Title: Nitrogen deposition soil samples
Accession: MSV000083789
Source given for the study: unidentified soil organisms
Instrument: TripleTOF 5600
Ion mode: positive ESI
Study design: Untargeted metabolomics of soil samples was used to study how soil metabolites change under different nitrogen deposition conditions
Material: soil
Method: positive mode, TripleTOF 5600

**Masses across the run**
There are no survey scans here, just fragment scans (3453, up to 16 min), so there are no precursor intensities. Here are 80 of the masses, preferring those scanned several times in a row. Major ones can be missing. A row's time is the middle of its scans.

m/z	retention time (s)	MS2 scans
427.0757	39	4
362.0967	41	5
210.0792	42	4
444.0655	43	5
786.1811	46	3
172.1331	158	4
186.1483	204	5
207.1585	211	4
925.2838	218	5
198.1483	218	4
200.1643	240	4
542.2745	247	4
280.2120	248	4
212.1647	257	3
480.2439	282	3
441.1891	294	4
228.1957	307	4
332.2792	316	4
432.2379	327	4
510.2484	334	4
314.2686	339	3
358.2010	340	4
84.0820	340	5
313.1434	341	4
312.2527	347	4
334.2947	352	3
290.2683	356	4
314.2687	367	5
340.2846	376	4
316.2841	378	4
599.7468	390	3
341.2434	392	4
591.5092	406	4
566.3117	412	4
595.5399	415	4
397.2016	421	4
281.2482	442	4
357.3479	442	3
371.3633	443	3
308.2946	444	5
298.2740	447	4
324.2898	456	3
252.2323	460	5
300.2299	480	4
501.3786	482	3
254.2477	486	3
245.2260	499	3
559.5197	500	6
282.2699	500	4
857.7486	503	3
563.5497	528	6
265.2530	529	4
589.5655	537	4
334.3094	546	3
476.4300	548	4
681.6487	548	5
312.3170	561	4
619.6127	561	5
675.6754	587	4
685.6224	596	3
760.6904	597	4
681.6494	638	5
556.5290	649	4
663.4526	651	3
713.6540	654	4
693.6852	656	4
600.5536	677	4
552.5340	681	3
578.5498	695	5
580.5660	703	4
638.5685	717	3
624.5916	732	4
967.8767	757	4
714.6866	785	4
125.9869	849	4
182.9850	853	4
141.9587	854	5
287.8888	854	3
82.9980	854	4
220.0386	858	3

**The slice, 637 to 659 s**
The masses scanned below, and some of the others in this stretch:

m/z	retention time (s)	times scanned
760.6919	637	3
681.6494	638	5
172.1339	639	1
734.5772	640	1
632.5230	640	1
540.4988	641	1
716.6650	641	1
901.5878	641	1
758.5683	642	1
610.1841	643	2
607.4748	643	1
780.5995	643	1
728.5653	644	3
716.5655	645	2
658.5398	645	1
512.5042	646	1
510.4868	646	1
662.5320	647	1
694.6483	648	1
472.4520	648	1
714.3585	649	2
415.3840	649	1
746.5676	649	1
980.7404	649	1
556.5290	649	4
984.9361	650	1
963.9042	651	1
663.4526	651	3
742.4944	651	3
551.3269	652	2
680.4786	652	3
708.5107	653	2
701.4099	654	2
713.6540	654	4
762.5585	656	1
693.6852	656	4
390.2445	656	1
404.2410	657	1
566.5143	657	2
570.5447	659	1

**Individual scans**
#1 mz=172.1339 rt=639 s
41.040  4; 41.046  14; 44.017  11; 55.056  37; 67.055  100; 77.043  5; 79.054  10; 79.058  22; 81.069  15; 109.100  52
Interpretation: Composition C9H18NO2+; not identified further.
Fragment ions:
  109.100: C8H13+ (loss of CH5NO2)
  81.069: C6H9+ (loss of C3H9NO2)
  79.054: C6H7+
  67.055: C5H7+ (loss of C4H11NO2)

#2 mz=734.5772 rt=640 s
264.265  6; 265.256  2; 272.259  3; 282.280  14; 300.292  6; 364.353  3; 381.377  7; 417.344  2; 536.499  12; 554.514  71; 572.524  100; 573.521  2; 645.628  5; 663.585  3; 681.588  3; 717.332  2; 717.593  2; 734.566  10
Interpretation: Ion C40H80NO10+, likely [M+H]+ of C40H79NO10; structure open. Class: Sphingolipids.
Fragment ions:
  572.524: C34H70NO5+ (loss of C6H10O5)
  554.514: C34H68NO4+ (loss of C6H12O6)
  282.280: C18H36NO+

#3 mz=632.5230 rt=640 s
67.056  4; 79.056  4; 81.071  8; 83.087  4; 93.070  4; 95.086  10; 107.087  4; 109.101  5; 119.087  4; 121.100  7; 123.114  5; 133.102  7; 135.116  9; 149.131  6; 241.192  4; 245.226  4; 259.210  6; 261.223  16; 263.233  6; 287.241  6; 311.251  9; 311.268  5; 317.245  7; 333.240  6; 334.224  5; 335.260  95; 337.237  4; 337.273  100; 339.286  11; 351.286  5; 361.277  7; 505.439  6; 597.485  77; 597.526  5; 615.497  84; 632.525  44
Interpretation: Composition C39H70NO5+; not identified further. Class: Glycerolipids.
Fragment ions:
  632.525: precursor
  615.497: C39H67O5+ (loss of NH3)
  597.485: C39H65O4+ (loss of H2O + NH3)
  505.439: C36H57O+
  337.273: C21H37O3+
  337.237: C20H33O4+
  333.240: C21H33O3+
  245.226: C18H29+
  135.116: C10H15+
  133.102: C10H13+
  121.100: C9H13+
  109.101: C8H13+
  95.086: C7H11+
  93.070: C7H9+

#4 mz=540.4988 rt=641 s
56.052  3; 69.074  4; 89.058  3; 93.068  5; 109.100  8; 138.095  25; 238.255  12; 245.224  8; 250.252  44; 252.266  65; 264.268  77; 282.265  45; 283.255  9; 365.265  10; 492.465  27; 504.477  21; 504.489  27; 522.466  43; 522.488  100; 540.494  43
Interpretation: Composition C33H66NO4+; not identified further.
Fragment ions:
  540.494: precursor
  522.488: C33H64NO3+ (loss of H2O)
  504.477: C33H62NO2+ (loss of 2 H2O)
  264.268: C18H34N+
  250.252: C17H32N+

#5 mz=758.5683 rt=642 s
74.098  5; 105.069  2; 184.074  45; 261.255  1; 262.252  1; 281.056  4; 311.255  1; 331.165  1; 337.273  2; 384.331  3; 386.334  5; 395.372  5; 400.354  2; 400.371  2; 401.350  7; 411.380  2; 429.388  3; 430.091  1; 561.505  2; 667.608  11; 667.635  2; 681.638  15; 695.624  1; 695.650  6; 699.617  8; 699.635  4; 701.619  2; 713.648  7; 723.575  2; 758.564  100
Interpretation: Level 3: PC 34:2 | C42H80NO8P | [M+H]+.
Fragment ions:
  758.564: precursor
  411.380: C26H51O3+
  281.056: C13H14O5P+
  184.074: C5H15NO4P+
  105.069: C8H9+

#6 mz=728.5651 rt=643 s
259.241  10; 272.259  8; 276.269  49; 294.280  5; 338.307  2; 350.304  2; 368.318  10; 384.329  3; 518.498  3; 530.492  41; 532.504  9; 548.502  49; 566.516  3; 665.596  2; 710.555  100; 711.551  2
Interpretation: Ion C41H78NO9+, likely [M+H]+ of C41H77NO9; structure open. Class: Sphingolipids.
Fragment ions:
  710.555: C41H76NO8+ (loss of H2O)
  548.502: C35H66NO3+ (loss of C6H12O6)
  530.492: C35H64NO2+ (loss of C6H14O7)
  368.318: C22H42NO3+
  294.280: C19H36NO+
  276.269: C19H34N+
  272.259: C16H34NO2+
  259.241: C19H31+

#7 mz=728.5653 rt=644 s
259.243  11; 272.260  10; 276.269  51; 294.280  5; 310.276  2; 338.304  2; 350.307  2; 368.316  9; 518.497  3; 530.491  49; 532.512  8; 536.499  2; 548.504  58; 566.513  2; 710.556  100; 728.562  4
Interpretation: Ion C41H78NO9+, likely [M+H]+ of C41H77NO9; structure open. Class: Sphingolipids.
Fragment ions:
  728.562: precursor
  710.556: C41H76NO8+ (loss of H2O)
  548.504: C35H66NO3+ (loss of C6H12O6)
  530.491: C35H64NO2+ (loss of C6H14O7)
  368.316: C22H42NO3+
  294.280: C19H36NO+
  276.269: C19H34N+
  272.260: C16H34NO2+
  259.243: C19H31+

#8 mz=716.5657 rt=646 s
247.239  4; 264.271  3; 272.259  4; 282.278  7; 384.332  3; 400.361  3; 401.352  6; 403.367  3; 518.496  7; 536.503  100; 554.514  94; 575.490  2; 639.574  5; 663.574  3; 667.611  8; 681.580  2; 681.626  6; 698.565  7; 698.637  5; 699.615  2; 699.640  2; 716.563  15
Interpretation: [M+H]+ of HexCer 34:1;O3, C40H77NO9.
Fragment ions:
  716.563: precursor
  554.514: C34H68NO4+ (loss of C6H10O5)
  536.503: C34H66NO3+ (loss of C6H12O6)
  518.496: C34H64NO2+ (loss of C6H14O7)
  282.278: C18H36NO+

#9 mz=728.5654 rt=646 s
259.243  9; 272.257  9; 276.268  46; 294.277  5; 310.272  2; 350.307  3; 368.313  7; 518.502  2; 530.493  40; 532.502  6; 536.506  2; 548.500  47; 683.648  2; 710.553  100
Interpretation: Ion C41H78NO9+, likely [M+H]+ of C41H77NO9; structure open. Class: Sphingolipids.
Fragment ions:
  710.553: C41H76NO8+ (loss of H2O)
  548.500: C35H66NO3+ (loss of C6H12O6)
  530.493: C35H64NO2+ (loss of C6H14O7)
  276.268: C19H34N+
  272.257: C16H34NO2+
  259.243: C19H31+

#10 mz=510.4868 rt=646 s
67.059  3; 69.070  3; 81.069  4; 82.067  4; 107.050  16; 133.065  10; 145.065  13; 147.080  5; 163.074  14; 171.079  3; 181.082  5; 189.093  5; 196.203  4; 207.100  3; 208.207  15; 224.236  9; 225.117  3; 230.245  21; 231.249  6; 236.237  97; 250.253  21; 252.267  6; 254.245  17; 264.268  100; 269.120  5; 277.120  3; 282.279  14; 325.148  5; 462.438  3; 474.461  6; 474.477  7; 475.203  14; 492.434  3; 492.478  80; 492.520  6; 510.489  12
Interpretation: Level 3: Cer 32:1;O2 | C32H63NO3 | [M+H]+.
Fragment ions:
  510.489: precursor
  492.478: C32H62NO2+ (loss of H2O)
  282.279: C18H36NO+
  264.268: C18H34N+
  252.267: C17H34N+
  250.253: C17H32N+
  236.237: C16H30N+
  224.236: C15H30N+
  208.207: C14H26N+
  147.080: C10H11O+
  133.065: C9H9O+
  81.069: C6H9+

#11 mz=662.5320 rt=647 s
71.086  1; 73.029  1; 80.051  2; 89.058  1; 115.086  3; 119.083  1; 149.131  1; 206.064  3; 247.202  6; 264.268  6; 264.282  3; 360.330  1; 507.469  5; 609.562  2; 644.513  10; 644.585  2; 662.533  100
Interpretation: Fragments with one fitting formula: 115.086 C5H11N2O+, 73.029 C3H5O2+, 71.086 C5H11+. No formula scored well. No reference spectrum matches.

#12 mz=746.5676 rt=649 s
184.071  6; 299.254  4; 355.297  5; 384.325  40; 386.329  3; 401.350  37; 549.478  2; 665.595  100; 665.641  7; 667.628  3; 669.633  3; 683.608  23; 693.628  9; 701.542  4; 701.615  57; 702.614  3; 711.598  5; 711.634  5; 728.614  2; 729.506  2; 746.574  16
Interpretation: Probably PC 33:1, C41H80NO8P, as [M+H]+.
Fragment ions:
  746.574: precursor
  384.325: C26H42NO+
  355.297: C25H39O+

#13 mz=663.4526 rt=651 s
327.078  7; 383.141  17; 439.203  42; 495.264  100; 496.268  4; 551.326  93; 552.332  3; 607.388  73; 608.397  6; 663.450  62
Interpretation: Level 2: Tris(2,4-di-tert-butylphenyl)phosphate | C42H63O4P | [M+H]+ | CC(C)(C)c1ccc(OP(=O)(Oc2ccc(C(C)(C)C)cc2C(C)(C)C)Oc2ccc(C(C)(C)C)cc2C(C)(C)C)c(C(C)(C)C)c1. (Organic acids and derivatives / Organic phosphoric acids and derivatives).
Fragment ions:
  663.450: precursor
  607.388: C38H56O4P+ (loss of C4H8)
  551.326: C34H48O4P+ (loss of C8H16)
  495.264: C30H40O4P+ (loss of C12H24)
  439.203: C26H32O4P+
  383.141: C22H24O4P+

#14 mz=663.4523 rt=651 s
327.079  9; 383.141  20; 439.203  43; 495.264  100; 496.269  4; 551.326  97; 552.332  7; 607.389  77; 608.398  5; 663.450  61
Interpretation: Putatively Tris(2,4-di-tert-butylphenyl)phosphate (C42H63O4P, [M+H]+): CC(C)(C)c1ccc(OP(=O)(Oc2ccc(C(C)(C)C)cc2C(C)(C)C)Oc2ccc(C(C)(C)C)cc2C(C)(C)C)c(C(C)(C)C)c1 Stereochemistry is not determined.
Fragment ions:
  663.450: precursor
  607.389: C38H56O4P+ (loss of C4H8)
  551.326: C34H48O4P+ (loss of C8H16)
  495.264: C30H40O4P+ (loss of C12H24)
  439.203: C26H32O4P+
  383.141: C22H24O4P+

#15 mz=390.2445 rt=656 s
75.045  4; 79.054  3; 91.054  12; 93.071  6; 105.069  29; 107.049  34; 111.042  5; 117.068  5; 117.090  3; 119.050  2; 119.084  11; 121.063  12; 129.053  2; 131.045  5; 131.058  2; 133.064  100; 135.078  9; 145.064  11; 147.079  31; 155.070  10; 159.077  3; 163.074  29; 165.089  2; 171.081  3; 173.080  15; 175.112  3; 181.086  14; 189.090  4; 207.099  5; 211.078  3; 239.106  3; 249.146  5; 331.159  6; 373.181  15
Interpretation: Fragments with one fitting formula: 93.071 C7H9+, 91.054 C7H7+. No formula scored well. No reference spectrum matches.

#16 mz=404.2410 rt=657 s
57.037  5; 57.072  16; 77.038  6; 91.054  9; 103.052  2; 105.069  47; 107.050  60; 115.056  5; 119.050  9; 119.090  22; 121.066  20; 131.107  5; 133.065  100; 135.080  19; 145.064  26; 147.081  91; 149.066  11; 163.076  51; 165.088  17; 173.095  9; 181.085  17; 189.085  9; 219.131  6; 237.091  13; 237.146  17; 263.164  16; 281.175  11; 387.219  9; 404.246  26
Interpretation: Composition C23H34NO5+; not identified further.
Fragment ions:
  404.246: precursor
  387.219: C23H31O5+ (loss of NH3)
  281.175: C16H25O4+ (loss of C7H9NO)
  263.164: C16H23O3+ (loss of C7H11NO2)
  181.085: C10H13O3+
  173.095: C12H13O+
  147.081: C10H11O+
  145.064: C10H9O+
  135.080: C9H11O+
  133.065: C9H9O+
  131.107: C7H15O2+
  119.050: C8H7O+
  107.050: C7H7O+
  105.069: C8H9+
  91.054: C7H7+
  77.038: C6H5+

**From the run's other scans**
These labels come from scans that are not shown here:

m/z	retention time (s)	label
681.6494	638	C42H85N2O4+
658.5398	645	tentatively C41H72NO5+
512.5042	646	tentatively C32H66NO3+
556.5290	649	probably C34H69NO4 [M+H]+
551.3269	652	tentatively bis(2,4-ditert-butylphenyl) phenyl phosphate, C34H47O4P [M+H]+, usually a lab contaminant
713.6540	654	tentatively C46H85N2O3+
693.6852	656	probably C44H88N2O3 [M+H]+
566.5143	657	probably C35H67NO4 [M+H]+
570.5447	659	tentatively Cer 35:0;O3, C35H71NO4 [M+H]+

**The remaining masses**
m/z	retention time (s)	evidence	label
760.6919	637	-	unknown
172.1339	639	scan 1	C9H18NO2+
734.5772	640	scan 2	probably C40H79NO10 [M+H]+
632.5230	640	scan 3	C39H70NO5+
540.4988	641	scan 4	C33H66NO4+
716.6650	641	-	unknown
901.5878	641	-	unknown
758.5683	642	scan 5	PC 34:2, C42H80NO8P [M+H]+
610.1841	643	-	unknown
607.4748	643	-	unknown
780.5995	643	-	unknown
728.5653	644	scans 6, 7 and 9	probably C41H77NO9 [M+H]+
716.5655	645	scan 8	HexCer 34:1;O3, C40H77NO9 [M+H]+
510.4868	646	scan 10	Cer 32:1;O2, C32H63NO3 [M+H]+
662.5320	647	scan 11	unknown
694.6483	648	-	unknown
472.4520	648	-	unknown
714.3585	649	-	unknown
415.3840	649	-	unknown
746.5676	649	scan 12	likely PC 33:1, C41H80NO8P [M+H]+
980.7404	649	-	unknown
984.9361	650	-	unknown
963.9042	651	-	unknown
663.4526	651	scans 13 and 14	putatively Tris(2,4-di-tert-butylphenyl)phosphate, C42H63O4P [M+H]+, usually a lab contaminant
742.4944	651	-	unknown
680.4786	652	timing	probably [M+NH4]+ of the molecule that gives 663.4526 (putatively Tris(2,4-di-tert-butylphenyl)phosphate), usually a lab contaminant
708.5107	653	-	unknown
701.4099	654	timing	probably [M+K]+ of the molecule that gives 663.4526 (putatively Tris(2,4-di-tert-butylphenyl)phosphate), usually a lab contaminant
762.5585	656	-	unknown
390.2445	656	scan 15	unknown
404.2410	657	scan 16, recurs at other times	C23H34NO5+ (perhaps background, or a peak's tail)

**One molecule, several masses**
- At 651 s, 3 masses probably come from one molecule, putatively Tris(2,4-di-tert-butylphenyl)phosphate (C42H63O4P), usually a lab contaminant: 663.4526 [M+H]+, 680.4786 [M+NH4]+ and 701.4099 [M+K]+.